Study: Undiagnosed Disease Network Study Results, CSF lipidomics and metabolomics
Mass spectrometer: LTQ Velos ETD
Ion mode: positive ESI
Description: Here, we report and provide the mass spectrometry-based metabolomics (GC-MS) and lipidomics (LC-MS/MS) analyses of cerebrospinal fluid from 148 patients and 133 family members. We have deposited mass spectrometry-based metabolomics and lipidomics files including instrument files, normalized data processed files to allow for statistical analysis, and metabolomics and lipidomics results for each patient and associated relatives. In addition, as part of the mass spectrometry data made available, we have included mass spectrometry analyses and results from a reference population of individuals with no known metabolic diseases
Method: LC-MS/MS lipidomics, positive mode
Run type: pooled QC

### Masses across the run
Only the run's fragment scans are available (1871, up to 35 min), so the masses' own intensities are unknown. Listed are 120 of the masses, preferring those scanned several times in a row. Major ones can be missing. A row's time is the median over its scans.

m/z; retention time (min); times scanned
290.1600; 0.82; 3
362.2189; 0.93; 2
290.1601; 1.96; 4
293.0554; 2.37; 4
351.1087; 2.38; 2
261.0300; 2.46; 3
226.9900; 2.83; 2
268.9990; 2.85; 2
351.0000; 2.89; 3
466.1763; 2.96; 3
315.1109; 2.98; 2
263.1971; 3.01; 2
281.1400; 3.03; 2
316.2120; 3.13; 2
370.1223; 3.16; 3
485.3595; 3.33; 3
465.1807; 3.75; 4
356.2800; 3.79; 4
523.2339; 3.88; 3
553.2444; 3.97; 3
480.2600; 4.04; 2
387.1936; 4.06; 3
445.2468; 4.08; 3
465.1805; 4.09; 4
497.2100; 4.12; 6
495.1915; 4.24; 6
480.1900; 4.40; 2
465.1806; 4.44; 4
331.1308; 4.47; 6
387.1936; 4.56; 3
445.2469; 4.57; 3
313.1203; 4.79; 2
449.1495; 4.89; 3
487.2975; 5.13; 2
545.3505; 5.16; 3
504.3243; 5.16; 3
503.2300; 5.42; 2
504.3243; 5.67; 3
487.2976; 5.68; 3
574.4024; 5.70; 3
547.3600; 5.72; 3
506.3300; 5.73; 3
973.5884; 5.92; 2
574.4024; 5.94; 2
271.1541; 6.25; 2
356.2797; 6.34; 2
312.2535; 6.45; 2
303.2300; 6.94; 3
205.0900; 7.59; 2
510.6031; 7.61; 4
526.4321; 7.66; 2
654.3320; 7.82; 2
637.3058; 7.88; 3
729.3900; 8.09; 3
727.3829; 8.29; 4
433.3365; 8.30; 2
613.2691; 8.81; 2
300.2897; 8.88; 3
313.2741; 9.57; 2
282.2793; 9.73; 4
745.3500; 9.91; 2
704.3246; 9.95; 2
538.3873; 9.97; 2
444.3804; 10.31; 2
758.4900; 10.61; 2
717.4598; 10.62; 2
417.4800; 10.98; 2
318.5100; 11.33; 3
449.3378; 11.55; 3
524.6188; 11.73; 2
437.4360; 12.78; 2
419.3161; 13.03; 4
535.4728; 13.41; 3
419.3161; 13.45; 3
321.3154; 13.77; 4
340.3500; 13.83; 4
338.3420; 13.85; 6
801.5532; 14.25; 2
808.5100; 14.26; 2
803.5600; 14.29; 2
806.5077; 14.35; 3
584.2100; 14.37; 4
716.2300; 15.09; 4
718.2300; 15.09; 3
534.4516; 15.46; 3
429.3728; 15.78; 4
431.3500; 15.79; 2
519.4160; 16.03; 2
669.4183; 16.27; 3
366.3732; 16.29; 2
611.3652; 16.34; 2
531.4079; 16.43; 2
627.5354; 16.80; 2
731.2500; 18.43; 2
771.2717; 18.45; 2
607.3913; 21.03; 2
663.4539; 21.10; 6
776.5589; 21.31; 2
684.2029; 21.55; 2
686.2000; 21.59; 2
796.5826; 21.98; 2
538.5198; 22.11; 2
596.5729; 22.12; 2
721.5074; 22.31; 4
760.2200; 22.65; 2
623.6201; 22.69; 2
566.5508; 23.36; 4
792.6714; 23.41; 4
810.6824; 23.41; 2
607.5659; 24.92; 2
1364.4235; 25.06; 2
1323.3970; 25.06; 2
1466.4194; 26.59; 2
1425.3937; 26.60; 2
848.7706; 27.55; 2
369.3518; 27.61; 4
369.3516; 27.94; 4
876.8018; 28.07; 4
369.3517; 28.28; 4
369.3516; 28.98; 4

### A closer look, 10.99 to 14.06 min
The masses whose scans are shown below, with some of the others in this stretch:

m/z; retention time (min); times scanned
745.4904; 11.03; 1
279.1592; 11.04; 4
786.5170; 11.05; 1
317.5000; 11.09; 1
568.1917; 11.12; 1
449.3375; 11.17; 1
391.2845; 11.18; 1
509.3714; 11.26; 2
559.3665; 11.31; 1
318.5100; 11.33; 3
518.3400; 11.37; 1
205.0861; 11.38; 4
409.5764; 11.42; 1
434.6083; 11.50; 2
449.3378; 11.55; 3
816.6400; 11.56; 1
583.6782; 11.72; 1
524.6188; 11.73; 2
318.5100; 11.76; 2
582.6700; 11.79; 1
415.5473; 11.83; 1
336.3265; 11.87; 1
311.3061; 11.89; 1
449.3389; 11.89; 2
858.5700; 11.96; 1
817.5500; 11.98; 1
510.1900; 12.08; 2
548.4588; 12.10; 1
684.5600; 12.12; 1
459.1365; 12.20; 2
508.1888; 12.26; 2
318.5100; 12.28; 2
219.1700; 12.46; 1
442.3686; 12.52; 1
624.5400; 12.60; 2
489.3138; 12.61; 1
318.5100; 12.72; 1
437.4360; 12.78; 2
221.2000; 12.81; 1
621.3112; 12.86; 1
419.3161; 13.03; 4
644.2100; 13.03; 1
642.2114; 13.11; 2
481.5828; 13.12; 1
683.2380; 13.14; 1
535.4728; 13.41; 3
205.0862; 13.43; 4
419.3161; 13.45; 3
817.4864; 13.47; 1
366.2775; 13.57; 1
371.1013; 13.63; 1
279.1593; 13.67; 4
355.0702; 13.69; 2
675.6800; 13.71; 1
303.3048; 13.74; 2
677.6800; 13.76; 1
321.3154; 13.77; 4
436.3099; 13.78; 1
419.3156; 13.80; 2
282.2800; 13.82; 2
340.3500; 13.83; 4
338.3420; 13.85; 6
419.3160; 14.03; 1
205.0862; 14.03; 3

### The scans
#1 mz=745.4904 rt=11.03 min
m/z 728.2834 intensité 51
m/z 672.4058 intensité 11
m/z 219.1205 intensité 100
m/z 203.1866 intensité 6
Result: Tentative composition C44H65N4O6+. Another ion of the same compound would help confirm this.

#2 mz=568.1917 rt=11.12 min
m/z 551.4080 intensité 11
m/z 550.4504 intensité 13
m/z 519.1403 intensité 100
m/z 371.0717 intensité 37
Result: Reads as siloxane background ion. This scan alone may not settle the call. (p = 0.93)

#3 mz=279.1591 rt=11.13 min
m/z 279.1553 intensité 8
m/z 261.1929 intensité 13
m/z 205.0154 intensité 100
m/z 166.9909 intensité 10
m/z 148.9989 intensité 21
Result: Tentative composition C16H23O4+. This scan alone may not settle the call. Some main peaks are unassigned, so the spectrum may be mixed.

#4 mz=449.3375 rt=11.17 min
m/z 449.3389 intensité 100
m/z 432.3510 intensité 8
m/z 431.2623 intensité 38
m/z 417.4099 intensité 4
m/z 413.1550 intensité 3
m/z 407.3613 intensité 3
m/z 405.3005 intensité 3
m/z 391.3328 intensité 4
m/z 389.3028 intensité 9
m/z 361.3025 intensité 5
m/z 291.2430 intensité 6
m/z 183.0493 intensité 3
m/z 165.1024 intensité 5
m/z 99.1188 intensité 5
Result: Tentative composition C26H45N2O4+. This scan alone may not settle the call.

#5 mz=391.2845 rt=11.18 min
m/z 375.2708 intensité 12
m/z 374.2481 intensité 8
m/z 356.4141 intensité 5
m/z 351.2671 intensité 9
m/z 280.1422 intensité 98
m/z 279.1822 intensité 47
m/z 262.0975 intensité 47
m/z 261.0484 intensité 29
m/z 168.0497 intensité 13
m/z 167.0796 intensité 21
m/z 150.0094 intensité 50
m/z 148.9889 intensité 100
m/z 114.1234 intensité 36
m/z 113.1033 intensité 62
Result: Tentative composition C24H39O4+. This scan alone may not settle the call. Some main peaks are unassigned, so the spectrum may be mixed.

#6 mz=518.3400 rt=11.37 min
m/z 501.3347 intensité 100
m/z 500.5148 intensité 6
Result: Tentative composition C30H49NO4P+. Another ion of the same compound would help confirm this.

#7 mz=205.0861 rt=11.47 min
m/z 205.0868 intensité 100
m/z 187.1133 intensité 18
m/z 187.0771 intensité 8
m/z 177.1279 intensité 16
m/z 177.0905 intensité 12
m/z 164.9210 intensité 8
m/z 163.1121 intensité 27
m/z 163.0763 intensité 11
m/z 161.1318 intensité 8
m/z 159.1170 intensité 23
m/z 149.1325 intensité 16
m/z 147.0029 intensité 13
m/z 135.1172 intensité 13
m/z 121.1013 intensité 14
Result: Tentative composition C12H13O3+. This scan alone may not settle the call.

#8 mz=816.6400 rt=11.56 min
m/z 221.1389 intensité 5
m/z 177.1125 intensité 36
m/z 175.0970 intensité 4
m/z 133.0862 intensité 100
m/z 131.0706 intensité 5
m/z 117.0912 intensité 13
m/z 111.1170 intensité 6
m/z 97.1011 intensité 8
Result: C42H90NO13+; most likely C42H86O13 as [M+NH4]+. No structure assigned. (p = 0.93). Class: Organooxygen compounds.
Annotated peaks:
97.1011 C7H13+
111.1170 C8H15+
117.0912 C6H13O2+
131.0706 C6H11O3+
133.0862 C6H13O3+
175.0970 C8H15O4+
177.1125 C8H17O4+
221.1389 C10H21O5+
Chance of each structure for C42H86O13 [M+NH4]+:
CCCCCCCCCCCCCCCCCCOCCOCCOCCOCCOCCOCCOCCOCCOCCOCCOCCOCCO 0.49
something else 0.51

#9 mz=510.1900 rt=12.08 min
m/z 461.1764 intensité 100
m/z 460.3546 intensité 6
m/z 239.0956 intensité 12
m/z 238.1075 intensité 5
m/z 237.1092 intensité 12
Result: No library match. Formula candidates: C23H32N3O8S+ 0.13.

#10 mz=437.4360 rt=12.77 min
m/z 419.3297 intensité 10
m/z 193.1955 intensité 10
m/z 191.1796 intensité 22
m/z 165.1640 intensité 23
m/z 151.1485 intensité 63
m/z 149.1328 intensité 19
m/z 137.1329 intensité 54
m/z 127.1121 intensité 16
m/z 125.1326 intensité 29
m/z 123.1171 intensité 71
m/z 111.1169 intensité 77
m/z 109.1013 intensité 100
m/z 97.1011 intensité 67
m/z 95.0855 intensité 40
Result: C29H57O2+; most likely C29H56O2 as [M+H]+. No structure assigned. (p = 0.86).
Annotated peaks:
95.0855 C7H11+
97.1011 C7H13+
109.1013 C8H13+
111.1169 C8H15+
123.1171 C9H15+
125.1326 C9H17+
127.1121 C8H15O+
137.1329 C10H17+
149.1328 C11H17+
151.1485 C11H19+
165.1640 C12H21+
191.1796 C14H23+
193.1955 C14H25+

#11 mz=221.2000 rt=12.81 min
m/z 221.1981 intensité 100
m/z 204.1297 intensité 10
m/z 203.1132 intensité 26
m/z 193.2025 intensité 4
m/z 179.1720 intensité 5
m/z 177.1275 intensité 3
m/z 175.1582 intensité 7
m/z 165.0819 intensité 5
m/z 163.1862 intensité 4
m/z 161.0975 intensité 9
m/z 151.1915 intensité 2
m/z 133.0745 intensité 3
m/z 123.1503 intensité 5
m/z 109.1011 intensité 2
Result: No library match. No formula scored well. Neutral losses: C2H6O to 175.1582. Fragments with one fitting formula: 109.1011 C8H13+.

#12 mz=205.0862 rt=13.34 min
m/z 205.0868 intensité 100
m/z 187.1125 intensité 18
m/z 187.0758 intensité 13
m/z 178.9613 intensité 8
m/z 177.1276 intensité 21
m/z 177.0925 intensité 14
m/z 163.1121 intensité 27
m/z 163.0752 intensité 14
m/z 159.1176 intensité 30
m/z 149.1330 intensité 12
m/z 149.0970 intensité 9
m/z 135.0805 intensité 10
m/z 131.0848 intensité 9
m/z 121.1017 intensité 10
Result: Tentative composition C12H13O3+. This scan alone may not settle the call.

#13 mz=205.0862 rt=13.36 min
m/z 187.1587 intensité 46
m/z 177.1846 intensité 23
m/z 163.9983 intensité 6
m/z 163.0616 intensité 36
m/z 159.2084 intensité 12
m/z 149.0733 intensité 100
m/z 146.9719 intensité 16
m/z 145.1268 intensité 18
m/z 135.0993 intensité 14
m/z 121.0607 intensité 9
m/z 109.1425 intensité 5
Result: Ion formula C12H13O3+; adduct and structure open. This scan alone may not settle the call. Some main peaks are unassigned, so the spectrum may be mixed.

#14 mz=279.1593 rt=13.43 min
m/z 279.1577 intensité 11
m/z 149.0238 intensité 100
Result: C16H23O4+; most likely C16H22O4 as [M+H]+. No structure assigned. (p = 0.81). Class: Benzene and substituted derivatives.
Annotated peaks:
149.0238 C8H5O3+ (C8H18O lost)
279.1577 C16H23O4+ (precursor)
Chance of each structure for C16H22O4 [M+H]+:
Dibutyl phthalate, CCCCOC(=O)c1ccccc1C(=O)OCCCC 0.30
Octyl hydrogen phthalate, CCCCCCCCOC(=O)c1ccccc1C(=O)O 0.07
Diisobutyl phthalate, CC(C)COC(=O)c1ccccc1C(=O)OCC(C)C 0.07
something else 0.56

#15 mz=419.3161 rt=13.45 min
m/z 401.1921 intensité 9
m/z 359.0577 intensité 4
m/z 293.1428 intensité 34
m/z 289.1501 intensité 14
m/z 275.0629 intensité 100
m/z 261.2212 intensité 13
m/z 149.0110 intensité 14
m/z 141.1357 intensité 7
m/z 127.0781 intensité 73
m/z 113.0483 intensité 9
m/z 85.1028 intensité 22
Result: Ion formula C26H43O4+; adduct and structure open. This scan alone may not settle the call. Some main peaks are unassigned, so the spectrum may be mixed.

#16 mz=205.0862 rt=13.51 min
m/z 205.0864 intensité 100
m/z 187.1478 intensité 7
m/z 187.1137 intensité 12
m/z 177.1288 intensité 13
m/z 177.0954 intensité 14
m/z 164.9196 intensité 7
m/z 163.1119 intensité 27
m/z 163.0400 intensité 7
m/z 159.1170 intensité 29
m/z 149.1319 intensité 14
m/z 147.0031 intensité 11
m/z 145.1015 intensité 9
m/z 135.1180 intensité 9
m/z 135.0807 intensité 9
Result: Tentative composition C12H13O3+. This scan alone may not settle the call.

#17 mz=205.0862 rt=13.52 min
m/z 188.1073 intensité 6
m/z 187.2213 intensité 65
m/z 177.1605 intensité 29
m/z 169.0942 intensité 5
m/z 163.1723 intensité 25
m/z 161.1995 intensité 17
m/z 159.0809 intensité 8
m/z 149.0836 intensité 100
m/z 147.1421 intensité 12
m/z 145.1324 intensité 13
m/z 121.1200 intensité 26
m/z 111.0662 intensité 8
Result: Tentative composition C12H13O3+. This scan alone may not settle the call. Some main peaks are unassigned, so the spectrum may be mixed.

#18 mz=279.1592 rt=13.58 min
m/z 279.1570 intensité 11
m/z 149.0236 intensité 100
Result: C16H23O4+; most likely C16H22O4 as [M+H]+. No structure assigned. (p = 0.89). Class: Benzene and substituted derivatives. This scan alone may not settle the call.
Annotated peaks:
149.0236 C8H5O3+ (C8H18O lost)
279.1570 C16H23O4+ (precursor)
Chance of each structure for C16H22O4 [M+H]+:
Dibutyl phthalate, CCCCOC(=O)c1ccccc1C(=O)OCCCC 0.19
Diisobutyl phthalate, CC(C)COC(=O)c1ccccc1C(=O)OCC(C)C 0.05
Octyl hydrogen phthalate, CCCCCCCCOC(=O)c1ccccc1C(=O)O 0.05
something else 0.71

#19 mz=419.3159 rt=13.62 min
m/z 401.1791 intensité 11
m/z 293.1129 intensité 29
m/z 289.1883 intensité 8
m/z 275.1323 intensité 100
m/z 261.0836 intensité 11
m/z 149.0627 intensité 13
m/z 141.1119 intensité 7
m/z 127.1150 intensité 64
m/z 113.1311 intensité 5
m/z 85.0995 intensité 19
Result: Tentative composition C26H43O4+. This scan alone may not settle the call. Some main peaks are unassigned, so the spectrum may be mixed.

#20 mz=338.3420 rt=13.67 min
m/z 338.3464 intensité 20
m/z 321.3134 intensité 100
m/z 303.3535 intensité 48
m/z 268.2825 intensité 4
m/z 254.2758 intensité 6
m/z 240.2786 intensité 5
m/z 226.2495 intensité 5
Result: Ion formula C22H44NO+; adduct and structure open. This scan alone may not settle the call.

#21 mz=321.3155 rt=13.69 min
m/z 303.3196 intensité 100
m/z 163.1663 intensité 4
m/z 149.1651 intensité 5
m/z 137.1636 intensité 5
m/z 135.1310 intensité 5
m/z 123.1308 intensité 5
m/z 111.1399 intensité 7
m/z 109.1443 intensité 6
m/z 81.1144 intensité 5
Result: Tentative composition C22H41O+. Another ion of the same compound would help confirm this. Some main peaks are unassigned, so the spectrum may be mixed.

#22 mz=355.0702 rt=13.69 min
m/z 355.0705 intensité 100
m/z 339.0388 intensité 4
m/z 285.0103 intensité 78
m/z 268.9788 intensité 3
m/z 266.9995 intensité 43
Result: Reads as siloxane background ion. (p = 0.95)

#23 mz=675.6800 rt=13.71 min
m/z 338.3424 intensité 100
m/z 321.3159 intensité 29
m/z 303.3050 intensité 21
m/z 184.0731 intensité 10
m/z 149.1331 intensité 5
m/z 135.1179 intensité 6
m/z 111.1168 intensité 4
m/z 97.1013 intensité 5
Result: Ion formula C44H87N2O2+; adduct and structure open. (p = 0.98).
Annotated peaks:
97.1013 C7H13+
111.1168 C8H15+
135.1179 C10H15+
149.1331 C11H17+
303.3050 C22H39+
321.3159 C22H41O+
338.3424 C22H44NO+

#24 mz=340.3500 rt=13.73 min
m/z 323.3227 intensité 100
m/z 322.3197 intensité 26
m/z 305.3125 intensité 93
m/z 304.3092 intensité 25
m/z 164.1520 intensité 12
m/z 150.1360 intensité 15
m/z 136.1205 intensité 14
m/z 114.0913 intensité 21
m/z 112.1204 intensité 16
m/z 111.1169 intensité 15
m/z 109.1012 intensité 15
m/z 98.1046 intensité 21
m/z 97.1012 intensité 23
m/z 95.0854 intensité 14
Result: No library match. No formula scored well. Neutral losses: NH3 to 323.3227, H2O + NH3 to 305.3125. Fragments with one fitting formula: 111.1169 C8H15+, 109.1012 C8H13+, 97.1012 C7H13+, 95.0854 C7H11+.

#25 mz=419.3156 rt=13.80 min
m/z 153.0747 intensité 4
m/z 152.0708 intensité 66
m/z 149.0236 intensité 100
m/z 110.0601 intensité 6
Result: Tentative composition C26H43O4+. (p = 0.57).
Annotated peaks:
149.0236 C8H5O3+

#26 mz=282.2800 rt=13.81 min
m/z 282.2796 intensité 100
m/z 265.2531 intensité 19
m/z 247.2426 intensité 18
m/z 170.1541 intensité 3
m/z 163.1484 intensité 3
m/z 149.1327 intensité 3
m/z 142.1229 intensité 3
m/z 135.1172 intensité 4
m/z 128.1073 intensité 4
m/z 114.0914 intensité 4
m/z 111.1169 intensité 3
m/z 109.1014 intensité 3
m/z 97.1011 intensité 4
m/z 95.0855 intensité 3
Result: A weak lead: FA 18:1 amide, C18H35NO, [M+H]+. (p = 0.61).
Annotated peaks:
95.0855 C7H11+ (C11H25NO lost)
97.1011 C7H13+ (C11H23NO lost)
109.1014 C8H13+ (C10H23NO lost)
111.1169 C8H15+ (C10H21NO lost)
114.0914 C6H12NO+ (C12H24 lost)
128.1073 C7H14NO+ (C11H22 lost)
135.1172 C10H15+
142.1229 C8H16NO+ (C10H20 lost)
149.1327 C11H17+
170.1541 C10H20NO+ (C8H16 lost)
247.2426 C18H31+ (H2O + NH3 lost)
265.2531 C18H33O+ (NH3 lost)
282.2796 C18H36NO+ (precursor)

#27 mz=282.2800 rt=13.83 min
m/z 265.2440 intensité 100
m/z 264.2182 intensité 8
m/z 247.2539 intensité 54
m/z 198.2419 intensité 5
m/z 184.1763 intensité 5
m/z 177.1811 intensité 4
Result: Ion formula C18H36NO+; adduct and structure open. This scan alone may not settle the call. Some main peaks are unassigned, so the spectrum may be mixed.

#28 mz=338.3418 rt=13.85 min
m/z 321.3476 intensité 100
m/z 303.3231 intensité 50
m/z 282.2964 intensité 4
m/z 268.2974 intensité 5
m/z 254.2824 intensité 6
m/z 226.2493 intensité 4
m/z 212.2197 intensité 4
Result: Tentative composition C22H44NO+. This scan alone may not settle the call. Some main peaks are unassigned, so the spectrum may be mixed.

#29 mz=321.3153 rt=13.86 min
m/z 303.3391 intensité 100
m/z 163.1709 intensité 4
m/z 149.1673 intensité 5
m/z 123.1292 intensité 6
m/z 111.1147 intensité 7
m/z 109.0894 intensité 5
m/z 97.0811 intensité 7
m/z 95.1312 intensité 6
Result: Tentative composition C22H41O+. Another ion of the same compound would help confirm this. Some main peaks are unassigned, so the spectrum may be mixed.

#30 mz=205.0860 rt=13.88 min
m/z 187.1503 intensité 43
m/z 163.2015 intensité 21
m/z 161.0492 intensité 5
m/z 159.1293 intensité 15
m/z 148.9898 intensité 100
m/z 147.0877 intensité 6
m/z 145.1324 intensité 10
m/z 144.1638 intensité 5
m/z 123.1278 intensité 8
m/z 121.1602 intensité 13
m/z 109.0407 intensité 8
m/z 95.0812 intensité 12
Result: Ion formula C12H13O3+; adduct and structure open. This scan alone may not settle the call. Some main peaks are unassigned, so the spectrum may be mixed.

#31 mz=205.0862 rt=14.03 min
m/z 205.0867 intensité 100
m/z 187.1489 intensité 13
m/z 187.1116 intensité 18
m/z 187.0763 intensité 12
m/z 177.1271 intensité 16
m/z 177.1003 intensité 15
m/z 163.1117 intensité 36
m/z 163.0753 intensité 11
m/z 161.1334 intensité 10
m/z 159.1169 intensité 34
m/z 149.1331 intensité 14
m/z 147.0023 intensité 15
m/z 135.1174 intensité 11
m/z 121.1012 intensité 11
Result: Ion formula C12H13O3+; adduct and structure open. This scan alone may not settle the call.

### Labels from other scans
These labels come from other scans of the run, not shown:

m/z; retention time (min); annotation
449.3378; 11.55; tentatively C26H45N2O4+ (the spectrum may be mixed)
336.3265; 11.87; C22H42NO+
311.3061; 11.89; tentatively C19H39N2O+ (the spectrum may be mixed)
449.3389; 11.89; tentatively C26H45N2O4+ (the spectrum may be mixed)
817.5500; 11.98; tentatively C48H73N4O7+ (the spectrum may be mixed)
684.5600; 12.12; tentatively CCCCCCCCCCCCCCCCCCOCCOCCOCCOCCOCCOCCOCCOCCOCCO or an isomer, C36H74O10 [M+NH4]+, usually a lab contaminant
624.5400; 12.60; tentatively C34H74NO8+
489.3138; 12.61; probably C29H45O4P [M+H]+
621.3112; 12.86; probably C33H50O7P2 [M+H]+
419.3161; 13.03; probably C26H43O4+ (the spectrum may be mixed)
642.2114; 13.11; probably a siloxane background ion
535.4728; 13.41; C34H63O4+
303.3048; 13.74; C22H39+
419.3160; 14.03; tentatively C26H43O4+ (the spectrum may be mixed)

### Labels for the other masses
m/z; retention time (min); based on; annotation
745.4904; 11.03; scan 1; tentatively C44H65N4O6+
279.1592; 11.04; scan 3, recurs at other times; tentatively C16H23O4+ (the spectrum may be mixed) (perhaps background, or a peak's tail)
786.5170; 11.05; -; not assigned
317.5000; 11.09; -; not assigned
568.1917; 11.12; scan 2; probably a siloxane background ion
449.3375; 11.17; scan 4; tentatively C26H45N2O4+
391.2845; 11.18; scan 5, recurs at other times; tentatively C24H39O4+ (the spectrum may be mixed) (perhaps background, or a peak's tail)
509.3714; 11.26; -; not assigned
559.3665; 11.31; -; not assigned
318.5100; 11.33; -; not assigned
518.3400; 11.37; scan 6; tentatively C30H49NO4P+
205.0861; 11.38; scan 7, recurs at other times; tentatively C12H13O3+ (perhaps background, or a peak's tail)
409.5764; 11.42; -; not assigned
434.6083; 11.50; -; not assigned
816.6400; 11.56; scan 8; probably C42H86O13 [M+NH4]+
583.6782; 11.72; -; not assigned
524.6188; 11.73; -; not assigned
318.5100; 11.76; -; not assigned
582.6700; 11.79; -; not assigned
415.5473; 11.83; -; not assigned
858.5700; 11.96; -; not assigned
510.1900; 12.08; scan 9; not assigned
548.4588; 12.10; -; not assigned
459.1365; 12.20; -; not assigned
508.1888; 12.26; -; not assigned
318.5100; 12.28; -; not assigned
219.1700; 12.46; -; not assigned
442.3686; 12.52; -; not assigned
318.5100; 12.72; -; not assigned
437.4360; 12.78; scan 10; probably C29H56O2 [M+H]+
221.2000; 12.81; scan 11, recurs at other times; not assigned (perhaps background, or a peak's tail)
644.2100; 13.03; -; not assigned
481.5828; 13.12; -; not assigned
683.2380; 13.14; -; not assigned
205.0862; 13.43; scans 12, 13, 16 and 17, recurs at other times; tentatively C12H13O3+ (perhaps background, or a peak's tail)
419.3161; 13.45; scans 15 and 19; probably C26H43O4+ (the spectrum may be mixed)
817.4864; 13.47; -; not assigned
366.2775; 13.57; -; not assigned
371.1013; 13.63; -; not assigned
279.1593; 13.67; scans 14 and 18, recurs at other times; probably C16H22O4 [M+H]+ (perhaps background, or a peak's tail)
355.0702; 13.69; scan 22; probably a siloxane background ion
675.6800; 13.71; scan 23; C44H87N2O2+
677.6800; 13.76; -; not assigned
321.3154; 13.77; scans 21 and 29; tentatively C22H41O+ (the spectrum may be mixed)
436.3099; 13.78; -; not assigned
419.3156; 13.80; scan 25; tentatively C26H43O4+
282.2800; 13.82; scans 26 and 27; tentatively FA 18:1 amide, C18H35NO [M+H]+, usually a lab contaminant
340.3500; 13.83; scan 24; not assigned
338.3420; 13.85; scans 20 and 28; probably C22H44NO+
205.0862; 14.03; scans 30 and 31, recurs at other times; probably C12H13O3+ (the spectrum may be mixed) (perhaps background, or a peak's tail)